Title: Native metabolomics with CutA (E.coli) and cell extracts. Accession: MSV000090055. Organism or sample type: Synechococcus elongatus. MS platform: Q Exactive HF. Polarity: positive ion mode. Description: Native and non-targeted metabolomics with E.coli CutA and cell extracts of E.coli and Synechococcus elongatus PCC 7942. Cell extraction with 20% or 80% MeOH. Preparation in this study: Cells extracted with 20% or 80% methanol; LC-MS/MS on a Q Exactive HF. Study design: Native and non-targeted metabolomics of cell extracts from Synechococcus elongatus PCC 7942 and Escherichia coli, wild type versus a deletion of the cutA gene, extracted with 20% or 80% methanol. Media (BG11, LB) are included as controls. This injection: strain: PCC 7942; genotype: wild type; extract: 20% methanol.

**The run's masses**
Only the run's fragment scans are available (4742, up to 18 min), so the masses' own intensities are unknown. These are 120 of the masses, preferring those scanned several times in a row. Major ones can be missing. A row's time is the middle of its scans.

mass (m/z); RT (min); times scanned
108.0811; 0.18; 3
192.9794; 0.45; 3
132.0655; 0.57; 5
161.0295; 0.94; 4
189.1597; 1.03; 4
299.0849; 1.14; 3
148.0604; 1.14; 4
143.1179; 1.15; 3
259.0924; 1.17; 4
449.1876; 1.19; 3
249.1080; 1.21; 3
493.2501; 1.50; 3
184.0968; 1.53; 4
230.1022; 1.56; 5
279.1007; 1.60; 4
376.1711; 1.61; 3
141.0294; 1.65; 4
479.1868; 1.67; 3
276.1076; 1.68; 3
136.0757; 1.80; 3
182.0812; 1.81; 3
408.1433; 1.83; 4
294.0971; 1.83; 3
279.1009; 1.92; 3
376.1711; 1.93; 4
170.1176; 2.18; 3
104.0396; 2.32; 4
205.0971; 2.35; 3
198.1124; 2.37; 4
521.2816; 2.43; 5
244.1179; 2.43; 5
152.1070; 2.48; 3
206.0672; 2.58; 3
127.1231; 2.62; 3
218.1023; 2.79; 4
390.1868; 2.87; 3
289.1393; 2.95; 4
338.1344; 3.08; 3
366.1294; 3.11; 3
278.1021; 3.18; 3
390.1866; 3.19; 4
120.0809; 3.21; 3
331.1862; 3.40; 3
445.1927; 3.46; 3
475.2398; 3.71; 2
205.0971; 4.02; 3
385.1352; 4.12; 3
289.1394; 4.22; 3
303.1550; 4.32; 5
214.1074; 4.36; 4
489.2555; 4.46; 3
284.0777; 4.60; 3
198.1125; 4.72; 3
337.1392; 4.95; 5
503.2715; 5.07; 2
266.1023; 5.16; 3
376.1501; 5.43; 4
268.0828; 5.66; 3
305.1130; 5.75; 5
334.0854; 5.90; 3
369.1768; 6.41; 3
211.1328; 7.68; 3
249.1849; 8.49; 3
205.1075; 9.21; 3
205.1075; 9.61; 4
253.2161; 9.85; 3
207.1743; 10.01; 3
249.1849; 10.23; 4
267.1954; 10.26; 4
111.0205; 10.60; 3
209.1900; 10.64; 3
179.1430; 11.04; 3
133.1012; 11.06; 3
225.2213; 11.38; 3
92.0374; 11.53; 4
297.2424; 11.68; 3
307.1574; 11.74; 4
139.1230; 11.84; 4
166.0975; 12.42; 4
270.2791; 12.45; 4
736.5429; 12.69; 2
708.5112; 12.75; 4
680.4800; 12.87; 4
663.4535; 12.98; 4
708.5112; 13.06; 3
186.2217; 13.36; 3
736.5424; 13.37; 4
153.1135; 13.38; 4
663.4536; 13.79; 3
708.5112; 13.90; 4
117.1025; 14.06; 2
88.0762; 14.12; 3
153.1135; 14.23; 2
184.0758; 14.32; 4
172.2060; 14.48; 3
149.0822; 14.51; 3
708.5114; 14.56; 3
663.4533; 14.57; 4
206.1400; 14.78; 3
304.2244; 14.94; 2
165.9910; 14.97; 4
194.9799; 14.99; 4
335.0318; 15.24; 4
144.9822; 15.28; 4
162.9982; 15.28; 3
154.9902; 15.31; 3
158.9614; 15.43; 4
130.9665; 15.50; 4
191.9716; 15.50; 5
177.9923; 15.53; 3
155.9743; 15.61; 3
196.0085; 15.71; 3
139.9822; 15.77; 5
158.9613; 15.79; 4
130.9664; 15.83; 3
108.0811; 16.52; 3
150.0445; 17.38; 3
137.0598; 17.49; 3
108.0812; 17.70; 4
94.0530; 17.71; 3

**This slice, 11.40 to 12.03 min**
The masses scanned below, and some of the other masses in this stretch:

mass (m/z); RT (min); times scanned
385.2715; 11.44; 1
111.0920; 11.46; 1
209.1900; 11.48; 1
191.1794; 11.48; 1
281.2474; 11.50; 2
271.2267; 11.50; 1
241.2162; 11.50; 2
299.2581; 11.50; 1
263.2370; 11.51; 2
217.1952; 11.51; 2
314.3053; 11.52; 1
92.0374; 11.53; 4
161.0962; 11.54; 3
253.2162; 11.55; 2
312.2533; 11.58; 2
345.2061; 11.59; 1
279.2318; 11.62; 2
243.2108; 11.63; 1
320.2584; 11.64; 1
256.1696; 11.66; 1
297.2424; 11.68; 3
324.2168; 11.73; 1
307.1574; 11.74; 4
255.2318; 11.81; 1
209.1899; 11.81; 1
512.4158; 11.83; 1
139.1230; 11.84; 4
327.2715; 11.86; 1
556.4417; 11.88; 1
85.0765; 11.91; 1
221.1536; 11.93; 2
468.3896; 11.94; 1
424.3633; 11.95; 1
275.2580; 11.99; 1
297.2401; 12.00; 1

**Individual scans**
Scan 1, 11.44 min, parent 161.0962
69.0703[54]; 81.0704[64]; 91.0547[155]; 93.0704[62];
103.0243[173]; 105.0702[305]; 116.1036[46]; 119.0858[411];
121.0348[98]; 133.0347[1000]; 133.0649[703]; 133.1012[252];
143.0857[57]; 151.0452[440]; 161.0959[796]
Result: The ion is C11H13O+.
Peak formulas, by exact mass: m/z 69.0703 C5H9+ loss of C6H4O; m/z 81.0704 C6H9+ loss of C5H4O; m/z 91.0547 C7H7+ loss of C4H6O; m/z 93.0704 C7H9+ loss of C4H4O; m/z 105.0702 C8H9+ loss of C3H4O; m/z 119.0858 C9H11+ loss of C2H2O; m/z 133.0649 C9H9O+ loss of C2H4; m/z 133.1012 C10H13+ loss of CO; m/z 143.0857 C11H11+ loss of H2O; m/z 161.0959 precursor
Chance of each structure: 0.32 Ethyl 3-phenylpropionate, CCOC(=O)CCc1ccccc1 as [M+H-H2O]+; 0.04 3-(4-ethylphenyl)propanoic Acid, CCc1ccc(CCC(=O)O)cc1 as [M+H-H2O]+; 0.04 1-(4-ethylphenyl)prop-2-en-1-one, C=CC(=O)c1ccc(CC)cc1 as [M+H]+; 0.60 none of these

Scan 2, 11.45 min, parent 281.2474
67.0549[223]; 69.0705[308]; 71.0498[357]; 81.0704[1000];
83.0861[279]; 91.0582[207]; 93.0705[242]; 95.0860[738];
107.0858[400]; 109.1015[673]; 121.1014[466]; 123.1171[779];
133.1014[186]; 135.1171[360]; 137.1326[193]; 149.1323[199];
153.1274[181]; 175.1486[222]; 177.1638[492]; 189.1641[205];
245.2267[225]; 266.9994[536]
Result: The ion is C18H33O2+.
Peak formulas, by exact mass: m/z 67.0549 C5H7+; m/z 69.0705 C5H9+; m/z 71.0498 C4H7O+; m/z 81.0704 C6H9+; m/z 83.0861 C6H11+; m/z 93.0705 C7H9+; m/z 95.0860 C7H11+; m/z 107.0858 C8H11+; m/z 109.1015 C8H13+; m/z 121.1014 C9H13+; m/z 123.1171 C9H15+; m/z 133.1014 C10H13+; m/z 135.1171 C10H15+; m/z 137.1326 C10H17+; m/z 149.1323 C11H17+; m/z 153.1274 C10H17O+; m/z 177.1638 C13H21+; m/z 245.2267 C18H29+ loss of 2 H2O

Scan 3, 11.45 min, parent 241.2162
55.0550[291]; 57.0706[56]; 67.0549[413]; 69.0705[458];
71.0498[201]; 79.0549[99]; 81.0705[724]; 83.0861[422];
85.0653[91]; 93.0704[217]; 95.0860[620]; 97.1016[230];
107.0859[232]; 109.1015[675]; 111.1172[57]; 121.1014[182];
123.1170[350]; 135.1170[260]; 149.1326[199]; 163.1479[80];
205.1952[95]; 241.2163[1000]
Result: The ion is C15H29O2+.
Peak formulas, by exact mass: m/z 55.0550 C4H7+; m/z 57.0706 C4H9+; m/z 67.0549 C5H7+; m/z 69.0705 C5H9+; m/z 71.0498 C4H7O+; m/z 79.0549 C6H7+; m/z 81.0705 C6H9+; m/z 83.0861 C6H11+; m/z 85.0653 C5H9O+; m/z 93.0704 C7H9+; m/z 95.0860 C7H11+; m/z 97.1016 C7H13+; m/z 107.0859 C8H11+; m/z 109.1015 C8H13+; m/z 111.1172 C8H15+; m/z 121.1014 C9H13+; m/z 123.1170 C9H15+; m/z 163.1479 C12H19+; m/z 205.1952 C15H25+ loss of 2 H2O; m/z 241.2163 precursor

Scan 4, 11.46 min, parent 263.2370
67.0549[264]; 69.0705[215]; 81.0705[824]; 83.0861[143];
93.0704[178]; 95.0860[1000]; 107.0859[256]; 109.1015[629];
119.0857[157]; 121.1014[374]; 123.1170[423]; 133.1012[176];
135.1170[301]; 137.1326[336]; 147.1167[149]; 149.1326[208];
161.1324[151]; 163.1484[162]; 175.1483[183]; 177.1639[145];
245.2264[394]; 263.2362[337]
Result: The ion is C18H31O+.
Peak formulas, by exact mass: m/z 67.0549 C5H7+; m/z 69.0705 C5H9+; m/z 81.0705 C6H9+; m/z 83.0861 C6H11+; m/z 93.0704 C7H9+; m/z 95.0860 C7H11+; m/z 107.0859 C8H11+; m/z 109.1015 C8H13+; m/z 119.0857 C9H11+; m/z 121.1014 C9H13+; m/z 123.1170 C9H15+; m/z 133.1012 C10H13+; m/z 135.1170 C10H15+; m/z 137.1326 C10H17+; m/z 147.1167 C11H15+; m/z 149.1326 C11H17+; m/z 161.1324 C12H17+; m/z 163.1484 C12H19+; m/z 175.1483 C13H19+ loss of C5H12O; m/z 177.1639 C13H21+ loss of C5H10O; m/z 245.2264 C18H29+ loss of H2O; m/z 263.2362 precursor

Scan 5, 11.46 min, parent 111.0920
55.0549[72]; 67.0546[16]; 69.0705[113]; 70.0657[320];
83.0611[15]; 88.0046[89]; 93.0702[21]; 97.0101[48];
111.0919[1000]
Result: Best ion formula, uncertain: C6H11N2+.
Peak formulas, by exact mass: m/z 55.0549 C4H7+ loss of C2H4N2; m/z 67.0546 C5H7+ loss of CH4N2; m/z 69.0705 C5H9+ loss of CH2N2; m/z 70.0657 C4H8N+ loss of C2H3N; m/z 83.0611 C4H7N2+ loss of C2H4; m/z 111.0919 precursor

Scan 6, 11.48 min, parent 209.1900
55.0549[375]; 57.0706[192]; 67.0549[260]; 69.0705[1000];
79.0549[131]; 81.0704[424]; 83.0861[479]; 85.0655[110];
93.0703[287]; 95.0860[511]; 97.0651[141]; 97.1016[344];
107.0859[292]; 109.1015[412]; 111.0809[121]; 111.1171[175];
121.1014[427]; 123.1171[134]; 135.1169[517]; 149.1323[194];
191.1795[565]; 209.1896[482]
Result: Likely formula C14H26O2 ([M+H-H2O]+, ion C14H25O+). Class: Fatty Acyls.
Peak formulas, by exact mass: m/z 55.0549 C4H7+; m/z 57.0706 C4H9+; m/z 67.0549 C5H7+; m/z 69.0705 C5H9+; m/z 79.0549 C6H7+; m/z 81.0704 C6H9+; m/z 83.0861 C6H11+; m/z 85.0655 C5H9O+; m/z 93.0703 C7H9+; m/z 95.0860 C7H11+; m/z 97.0651 C6H9O+; m/z 97.1016 C7H13+; m/z 107.0859 C8H11+; m/z 109.1015 C8H13+; m/z 111.0809 C7H11O+ loss of C7H14; m/z 111.1171 C8H15+ loss of C6H10O; m/z 121.1014 C9H13+ loss of C5H12O; m/z 123.1171 C9H15+ loss of C5H10O; m/z 135.1169 C10H15+ loss of C4H10O; m/z 149.1323 C11H17+ loss of C3H8O; m/z 191.1795 C14H23+ loss of H2O; m/z 209.1896 precursor

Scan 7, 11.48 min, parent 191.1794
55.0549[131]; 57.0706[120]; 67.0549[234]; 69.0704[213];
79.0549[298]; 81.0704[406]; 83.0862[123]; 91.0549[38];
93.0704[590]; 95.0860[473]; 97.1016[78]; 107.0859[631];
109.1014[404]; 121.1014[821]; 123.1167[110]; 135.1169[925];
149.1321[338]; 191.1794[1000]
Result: Elutes with scan 6, and together they fit one molecule, C14H26O2, as [M+H-H2O]+ there and [M+H-2H2O]+ here. The ion is then C14H23+.
Peak formulas, by exact mass: m/z 55.0549 C4H7+; m/z 57.0706 C4H9+; m/z 67.0549 C5H7+; m/z 69.0704 C5H9+; m/z 79.0549 C6H7+; m/z 81.0704 C6H9+; m/z 83.0862 C6H11+; m/z 91.0549 C7H7+; m/z 93.0704 C7H9+ loss of C7H14; m/z 95.0860 C7H11+ loss of C7H12; m/z 97.1016 C7H13+ loss of C7H10; m/z 107.0859 C8H11+ loss of C6H12; m/z 109.1014 C8H13+ loss of C6H10; m/z 121.1014 C9H13+ loss of C5H10; m/z 123.1167 C9H15+ loss of C5H8; m/z 135.1169 C10H15+ loss of C4H8; m/z 149.1321 C11H17+ loss of C3H6; m/z 191.1794 precursor

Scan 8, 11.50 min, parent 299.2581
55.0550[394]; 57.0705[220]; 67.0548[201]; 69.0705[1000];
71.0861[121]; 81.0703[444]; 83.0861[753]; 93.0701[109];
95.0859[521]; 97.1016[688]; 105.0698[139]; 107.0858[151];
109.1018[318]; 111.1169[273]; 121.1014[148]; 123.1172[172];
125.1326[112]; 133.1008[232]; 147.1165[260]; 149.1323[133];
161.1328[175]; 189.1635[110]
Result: The ion is C18H35O3+.
Peak formulas, by exact mass: m/z 55.0550 C4H7+; m/z 57.0705 C4H9+; m/z 67.0548 C5H7+; m/z 69.0705 C5H9+; m/z 71.0861 C5H11+; m/z 81.0703 C6H9+; m/z 83.0861 C6H11+; m/z 93.0701 C7H9+; m/z 95.0859 C7H11+; m/z 97.1016 C7H13+; m/z 105.0698 C8H9+; m/z 107.0858 C8H11+; m/z 109.1018 C8H13+; m/z 111.1169 C8H15+; m/z 121.1014 C9H13+; m/z 123.1172 C9H15+; m/z 125.1326 C9H17+; m/z 133.1008 C10H13+; m/z 147.1165 C11H15+; m/z 149.1323 C11H17+; m/z 161.1328 C12H17+

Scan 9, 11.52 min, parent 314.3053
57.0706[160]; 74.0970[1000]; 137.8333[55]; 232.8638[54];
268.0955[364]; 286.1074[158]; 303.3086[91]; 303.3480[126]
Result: The ion is C19H40NO2+.
Peak formulas, by exact mass: m/z 57.0706 C4H9+; m/z 74.0970 C4H12N+

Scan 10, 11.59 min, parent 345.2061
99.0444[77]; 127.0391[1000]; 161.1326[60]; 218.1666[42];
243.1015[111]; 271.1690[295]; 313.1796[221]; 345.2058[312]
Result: The ion is C21H29O4+.
Peak formulas, by exact mass: m/z 99.0444 C5H7O2+; m/z 127.0391 C6H7O3+; m/z 161.1326 C12H17+; m/z 243.1015 C15H15O3+; m/z 271.1690 C18H23O2+ loss of C3H6O2; m/z 313.1796 C20H25O3+ loss of CH4O; m/z 345.2058 precursor

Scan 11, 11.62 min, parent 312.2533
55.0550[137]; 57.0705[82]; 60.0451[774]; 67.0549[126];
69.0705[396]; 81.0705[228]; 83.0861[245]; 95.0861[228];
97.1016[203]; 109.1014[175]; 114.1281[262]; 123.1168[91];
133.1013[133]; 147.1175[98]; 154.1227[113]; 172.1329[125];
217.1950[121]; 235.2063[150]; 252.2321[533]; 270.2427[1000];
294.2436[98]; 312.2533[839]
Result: The ion is C18H34NO3+.
Peak formulas, by exact mass: m/z 55.0550 C4H7+; m/z 57.0705 C4H9+; m/z 60.0451 C2H6NO+; m/z 67.0549 C5H7+; m/z 69.0705 C5H9+; m/z 81.0705 C6H9+; m/z 83.0861 C6H11+; m/z 95.0861 C7H11+; m/z 97.1016 C7H13+; m/z 109.1014 C8H13+; m/z 114.1281 C7H16N+; m/z 123.1168 C9H15+; m/z 133.1013 C10H13+; m/z 147.1175 C11H15+; m/z 154.1227 C9H16NO+; m/z 172.1329 C9H18NO2+; m/z 217.1950 C16H25+; m/z 235.2063 C16H27O+ loss of C2H7NO2; m/z 252.2321 C16H30NO+ loss of C2H4O2; m/z 270.2427 C16H32NO2+ loss of C2H2O; m/z 294.2436 C18H32NO2+ loss of H2O; m/z 312.2533 precursor

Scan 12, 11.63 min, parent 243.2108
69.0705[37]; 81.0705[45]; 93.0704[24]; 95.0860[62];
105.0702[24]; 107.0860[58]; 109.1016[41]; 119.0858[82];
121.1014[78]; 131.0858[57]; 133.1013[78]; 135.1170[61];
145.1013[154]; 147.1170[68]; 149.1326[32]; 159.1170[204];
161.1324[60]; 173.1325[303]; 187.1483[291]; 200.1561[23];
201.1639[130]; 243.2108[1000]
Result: The ion is C18H27+.
Peak formulas, by exact mass: m/z 69.0705 C5H9+; m/z 81.0705 C6H9+; m/z 93.0704 C7H9+; m/z 95.0860 C7H11+; m/z 105.0702 C8H9+; m/z 107.0860 C8H11+; m/z 109.1016 C8H13+; m/z 119.0858 C9H11+; m/z 121.1014 C9H13+; m/z 131.0858 C10H11+; m/z 133.1013 C10H13+; m/z 135.1170 C10H15+; m/z 145.1013 C11H13+ loss of C7H14; m/z 147.1170 C11H15+ loss of C7H12; m/z 149.1326 C11H17+ loss of C7H10; m/z 159.1170 C12H15+ loss of C6H12; m/z 161.1324 C12H17+ loss of C6H10; m/z 173.1325 C13H17+ loss of C5H10; m/z 187.1483 C14H19+ loss of C4H8; m/z 201.1639 C15H21+ loss of C3H6; m/z 243.2108 precursor

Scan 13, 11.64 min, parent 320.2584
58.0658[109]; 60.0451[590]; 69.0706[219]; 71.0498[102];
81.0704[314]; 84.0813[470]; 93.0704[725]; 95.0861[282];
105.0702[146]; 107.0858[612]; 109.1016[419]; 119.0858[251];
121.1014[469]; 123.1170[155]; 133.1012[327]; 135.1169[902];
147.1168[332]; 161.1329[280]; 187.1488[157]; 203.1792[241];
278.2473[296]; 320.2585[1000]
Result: The ion is C20H34NO2+.
Peak formulas, by exact mass: m/z 58.0658 C3H8N+; m/z 60.0451 C2H6NO+; m/z 69.0706 C5H9+; m/z 71.0498 C4H7O+; m/z 81.0704 C6H9+; m/z 84.0813 C5H10N+; m/z 93.0704 C7H9+; m/z 95.0861 C7H11+; m/z 105.0702 C8H9+; m/z 107.0858 C8H11+; m/z 109.1016 C8H13+; m/z 119.0858 C9H11+; m/z 121.1014 C9H13+; m/z 123.1170 C9H15+; m/z 133.1012 C10H13+; m/z 135.1169 C10H15+; m/z 147.1168 C11H15+; m/z 161.1329 C12H17+; m/z 187.1488 C14H19+; m/z 203.1792 C15H23+; m/z 278.2473 C18H32NO+ loss of C2H2O; m/z 320.2585 precursor

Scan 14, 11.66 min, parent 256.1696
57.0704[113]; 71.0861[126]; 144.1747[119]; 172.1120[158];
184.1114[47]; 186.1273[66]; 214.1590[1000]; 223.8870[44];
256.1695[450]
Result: The ion is C17H22NO+.
Peak formulas, by exact mass: m/z 57.0704 C4H9+; m/z 71.0861 C5H11+; m/z 172.1120 C12H14N+ loss of C5H8O; m/z 184.1114 C13H14N+ loss of C4H8O; m/z 186.1273 C13H16N+ loss of C4H6O; m/z 214.1590 C15H20N+ loss of C2H2O; m/z 256.1695 precursor

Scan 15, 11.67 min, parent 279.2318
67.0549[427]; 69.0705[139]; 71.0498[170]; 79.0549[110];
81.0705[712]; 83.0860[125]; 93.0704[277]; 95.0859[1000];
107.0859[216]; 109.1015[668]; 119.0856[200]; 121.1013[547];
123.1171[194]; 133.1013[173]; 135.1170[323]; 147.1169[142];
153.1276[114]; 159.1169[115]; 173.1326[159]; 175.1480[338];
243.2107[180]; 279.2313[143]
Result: The ion is C18H31O2+. Class: Fatty Acyls.
Peak formulas, by exact mass: m/z 67.0549 C5H7+; m/z 69.0705 C5H9+; m/z 71.0498 C4H7O+; m/z 79.0549 C6H7+; m/z 81.0705 C6H9+; m/z 83.0860 C6H11+; m/z 93.0704 C7H9+; m/z 95.0859 C7H11+; m/z 107.0859 C8H11+; m/z 109.1015 C8H13+; m/z 119.0856 C9H11+; m/z 121.1013 C9H13+; m/z 123.1171 C9H15+; m/z 133.1013 C10H13+; m/z 135.1170 C10H15+; m/z 147.1169 C11H15+; m/z 153.1276 C10H17O+; m/z 175.1480 C13H19+; m/z 243.2107 C18H27+ loss of 2 H2O; m/z 279.2313 precursor

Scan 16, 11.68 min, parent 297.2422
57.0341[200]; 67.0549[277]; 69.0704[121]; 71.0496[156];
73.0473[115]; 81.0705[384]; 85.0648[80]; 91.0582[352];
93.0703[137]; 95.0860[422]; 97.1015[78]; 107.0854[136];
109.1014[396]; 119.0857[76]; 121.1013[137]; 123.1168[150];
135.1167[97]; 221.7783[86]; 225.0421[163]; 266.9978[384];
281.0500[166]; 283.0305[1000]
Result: The ion is C18H33O3+.
Peak formulas, by exact mass: m/z 57.0341 C3H5O+; m/z 67.0549 C5H7+; m/z 69.0704 C5H9+; m/z 71.0496 C4H7O+; m/z 81.0705 C6H9+; m/z 85.0648 C5H9O+; m/z 93.0703 C7H9+; m/z 95.0860 C7H11+; m/z 97.1015 C7H13+; m/z 107.0854 C8H11+; m/z 109.1014 C8H13+; m/z 119.0857 C9H11+; m/z 121.1013 C9H13+; m/z 123.1168 C9H15+; m/z 135.1167 C10H15+

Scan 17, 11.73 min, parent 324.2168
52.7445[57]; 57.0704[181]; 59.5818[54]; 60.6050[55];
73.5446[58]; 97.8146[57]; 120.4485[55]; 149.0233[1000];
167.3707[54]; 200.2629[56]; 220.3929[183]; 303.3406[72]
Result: The ion is C18H30NO4+. Class: Benzene and substituted derivatives.
Peak formulas, by exact mass: m/z 57.0704 C4H9+; m/z 149.0233 C8H5O3+

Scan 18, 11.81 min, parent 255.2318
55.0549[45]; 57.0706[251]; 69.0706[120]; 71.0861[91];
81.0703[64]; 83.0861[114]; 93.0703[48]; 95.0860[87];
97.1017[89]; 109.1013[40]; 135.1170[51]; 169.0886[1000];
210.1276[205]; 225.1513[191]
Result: The ion is C16H31O2+. Some main peaks are unassigned, so the spectrum may be mixed.

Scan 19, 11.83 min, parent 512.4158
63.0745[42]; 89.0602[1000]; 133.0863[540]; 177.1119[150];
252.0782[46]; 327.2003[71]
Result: Likely formula C26H54O8 ([M+NH4]+, ion C26H58NO8+). Class: Organooxygen compounds.
Peak formulas, by exact mass: m/z 89.0602 C4H9O2+; m/z 133.0863 C6H13O3+; m/z 177.1119 C8H17O4+

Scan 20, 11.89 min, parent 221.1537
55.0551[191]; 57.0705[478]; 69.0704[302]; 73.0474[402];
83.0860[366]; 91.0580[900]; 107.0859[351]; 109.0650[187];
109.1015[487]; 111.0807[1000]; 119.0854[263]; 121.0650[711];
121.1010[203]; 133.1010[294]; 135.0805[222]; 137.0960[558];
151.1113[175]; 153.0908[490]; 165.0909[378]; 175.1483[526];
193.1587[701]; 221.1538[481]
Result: The ion is C14H21O2+.
Peak formulas, by exact mass: m/z 55.0551 C4H7+; m/z 57.0705 C4H9+; m/z 69.0704 C5H9+; m/z 83.0860 C6H11+; m/z 107.0859 C8H11+; m/z 109.0650 C7H9O+; m/z 109.1015 C8H13+; m/z 111.0807 C7H11O+; m/z 119.0854 C9H11+; m/z 121.0650 C8H9O+; m/z 121.1010 C9H13+; m/z 133.1010 C10H13+ loss of C4H8O2; m/z 135.0805 C9H11O+ loss of C5H10O; m/z 137.0960 C9H13O+ loss of C5H8O; m/z 151.1113 C10H15O+ loss of C4H6O; m/z 153.0908 C9H13O2+ loss of C5H8; m/z 165.0909 C10H13O2+ loss of C4H8; m/z 175.1483 C13H19+ loss of CH2O2; m/z 193.1587 C13H21O+ loss of CO; m/z 221.1538 precursor

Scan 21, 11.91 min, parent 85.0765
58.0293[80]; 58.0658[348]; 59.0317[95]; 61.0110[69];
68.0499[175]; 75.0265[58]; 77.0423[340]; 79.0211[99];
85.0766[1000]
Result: Neutral losses: NH3 to 68.0499, HCN to 58.0658. Fragments with one fitting formula: 68.0499 C4H6N+. No confident formula. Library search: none.

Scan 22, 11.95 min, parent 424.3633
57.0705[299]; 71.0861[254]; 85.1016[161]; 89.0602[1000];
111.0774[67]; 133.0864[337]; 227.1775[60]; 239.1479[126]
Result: [M+NH4]+ of C22H46O6; a weak lead is Laureth-5, CCCCCCCCCCCCOCCOCCOCCOCCOCCO or something close to it. Class: Organooxygen compounds.
Peak formulas, by exact mass: m/z 57.0705 C4H9+; m/z 71.0861 C5H11+; m/z 85.1016 C6H13+

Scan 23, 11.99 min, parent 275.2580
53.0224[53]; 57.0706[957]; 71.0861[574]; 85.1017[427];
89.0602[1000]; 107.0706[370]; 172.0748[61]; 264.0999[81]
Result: Likely formula C16H34O3 ([M+H]+, ion C16H35O3+). Class: Organooxygen compounds.
Peak formulas, by exact mass: m/z 57.0706 C4H9+; m/z 71.0861 C5H11+; m/z 85.1017 C6H13+; m/z 107.0706 C4H11O3+
Chance of each structure for C16H34O3 [M+H]+: 0.60 2-(2-dodecoxyethoxy)ethanol, CCCCCCCCCCCCOCCOCCO; 0.40 none of these

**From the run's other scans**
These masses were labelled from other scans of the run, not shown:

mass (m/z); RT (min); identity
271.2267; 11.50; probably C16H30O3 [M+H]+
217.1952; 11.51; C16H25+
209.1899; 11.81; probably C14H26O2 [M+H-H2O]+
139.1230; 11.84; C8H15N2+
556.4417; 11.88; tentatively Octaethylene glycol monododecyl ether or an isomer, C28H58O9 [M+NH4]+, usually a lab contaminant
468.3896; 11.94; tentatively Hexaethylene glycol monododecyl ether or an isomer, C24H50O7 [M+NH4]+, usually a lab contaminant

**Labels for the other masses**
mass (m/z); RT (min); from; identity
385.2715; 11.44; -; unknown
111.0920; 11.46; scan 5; tentatively C6H11N2+
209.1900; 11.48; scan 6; probably C14H26O2 [M+H-H2O]+
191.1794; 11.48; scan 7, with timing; probably [M+H-2H2O]+ of the molecule that gives 209.1900 (C14H26O2)
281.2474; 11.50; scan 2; C18H33O2+
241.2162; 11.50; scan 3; C15H29O2+
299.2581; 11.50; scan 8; C18H35O3+
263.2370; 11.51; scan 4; C18H31O+
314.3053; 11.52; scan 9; C19H40NO2+
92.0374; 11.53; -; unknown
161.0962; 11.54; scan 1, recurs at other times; C11H13O+ (perhaps background, or a peak's tail)
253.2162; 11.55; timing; probably [M+H-H2O]+ of the molecule that gives 271.2267 (C16H30O3)
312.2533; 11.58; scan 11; C18H34NO3+
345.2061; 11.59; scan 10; C21H29O4+
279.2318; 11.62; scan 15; C18H31O2+
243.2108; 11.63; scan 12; C18H27+
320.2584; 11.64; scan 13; C20H34NO2+
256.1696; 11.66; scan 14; C17H22NO+
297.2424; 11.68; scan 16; C18H33O3+
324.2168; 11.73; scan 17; C18H30NO4+
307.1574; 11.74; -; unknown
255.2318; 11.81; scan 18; probably C16H31O2+ (the spectrum may be mixed)
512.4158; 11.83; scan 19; probably C26H54O8 [M+NH4]+
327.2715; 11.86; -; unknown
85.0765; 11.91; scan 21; unknown
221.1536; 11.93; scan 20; C14H21O2+
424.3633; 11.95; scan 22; tentatively Laureth-5 or an isomer, C22H46O6 [M+NH4]+, usually a lab contaminant
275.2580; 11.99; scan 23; probably C16H34O3 [M+H]+
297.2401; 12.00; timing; probably [M+Na]+ of the molecule that gives 275.2580 (C16H34O3)

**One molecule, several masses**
- At 11.48 min, 2 masses probably come from one molecule, C14H26O2: 209.1900 [M+H-H2O]+ and 191.1794 [M+H-2H2O]+.
- At 11.50 min, 2 masses probably come from one molecule, C16H30O3: 271.2267 [M+H]+ and 253.2162 [M+H-H2O]+.
- At 11.99 min, 2 masses probably come from one molecule, C16H34O3: 275.2580 [M+H]+ and 297.2401 [M+Na]+.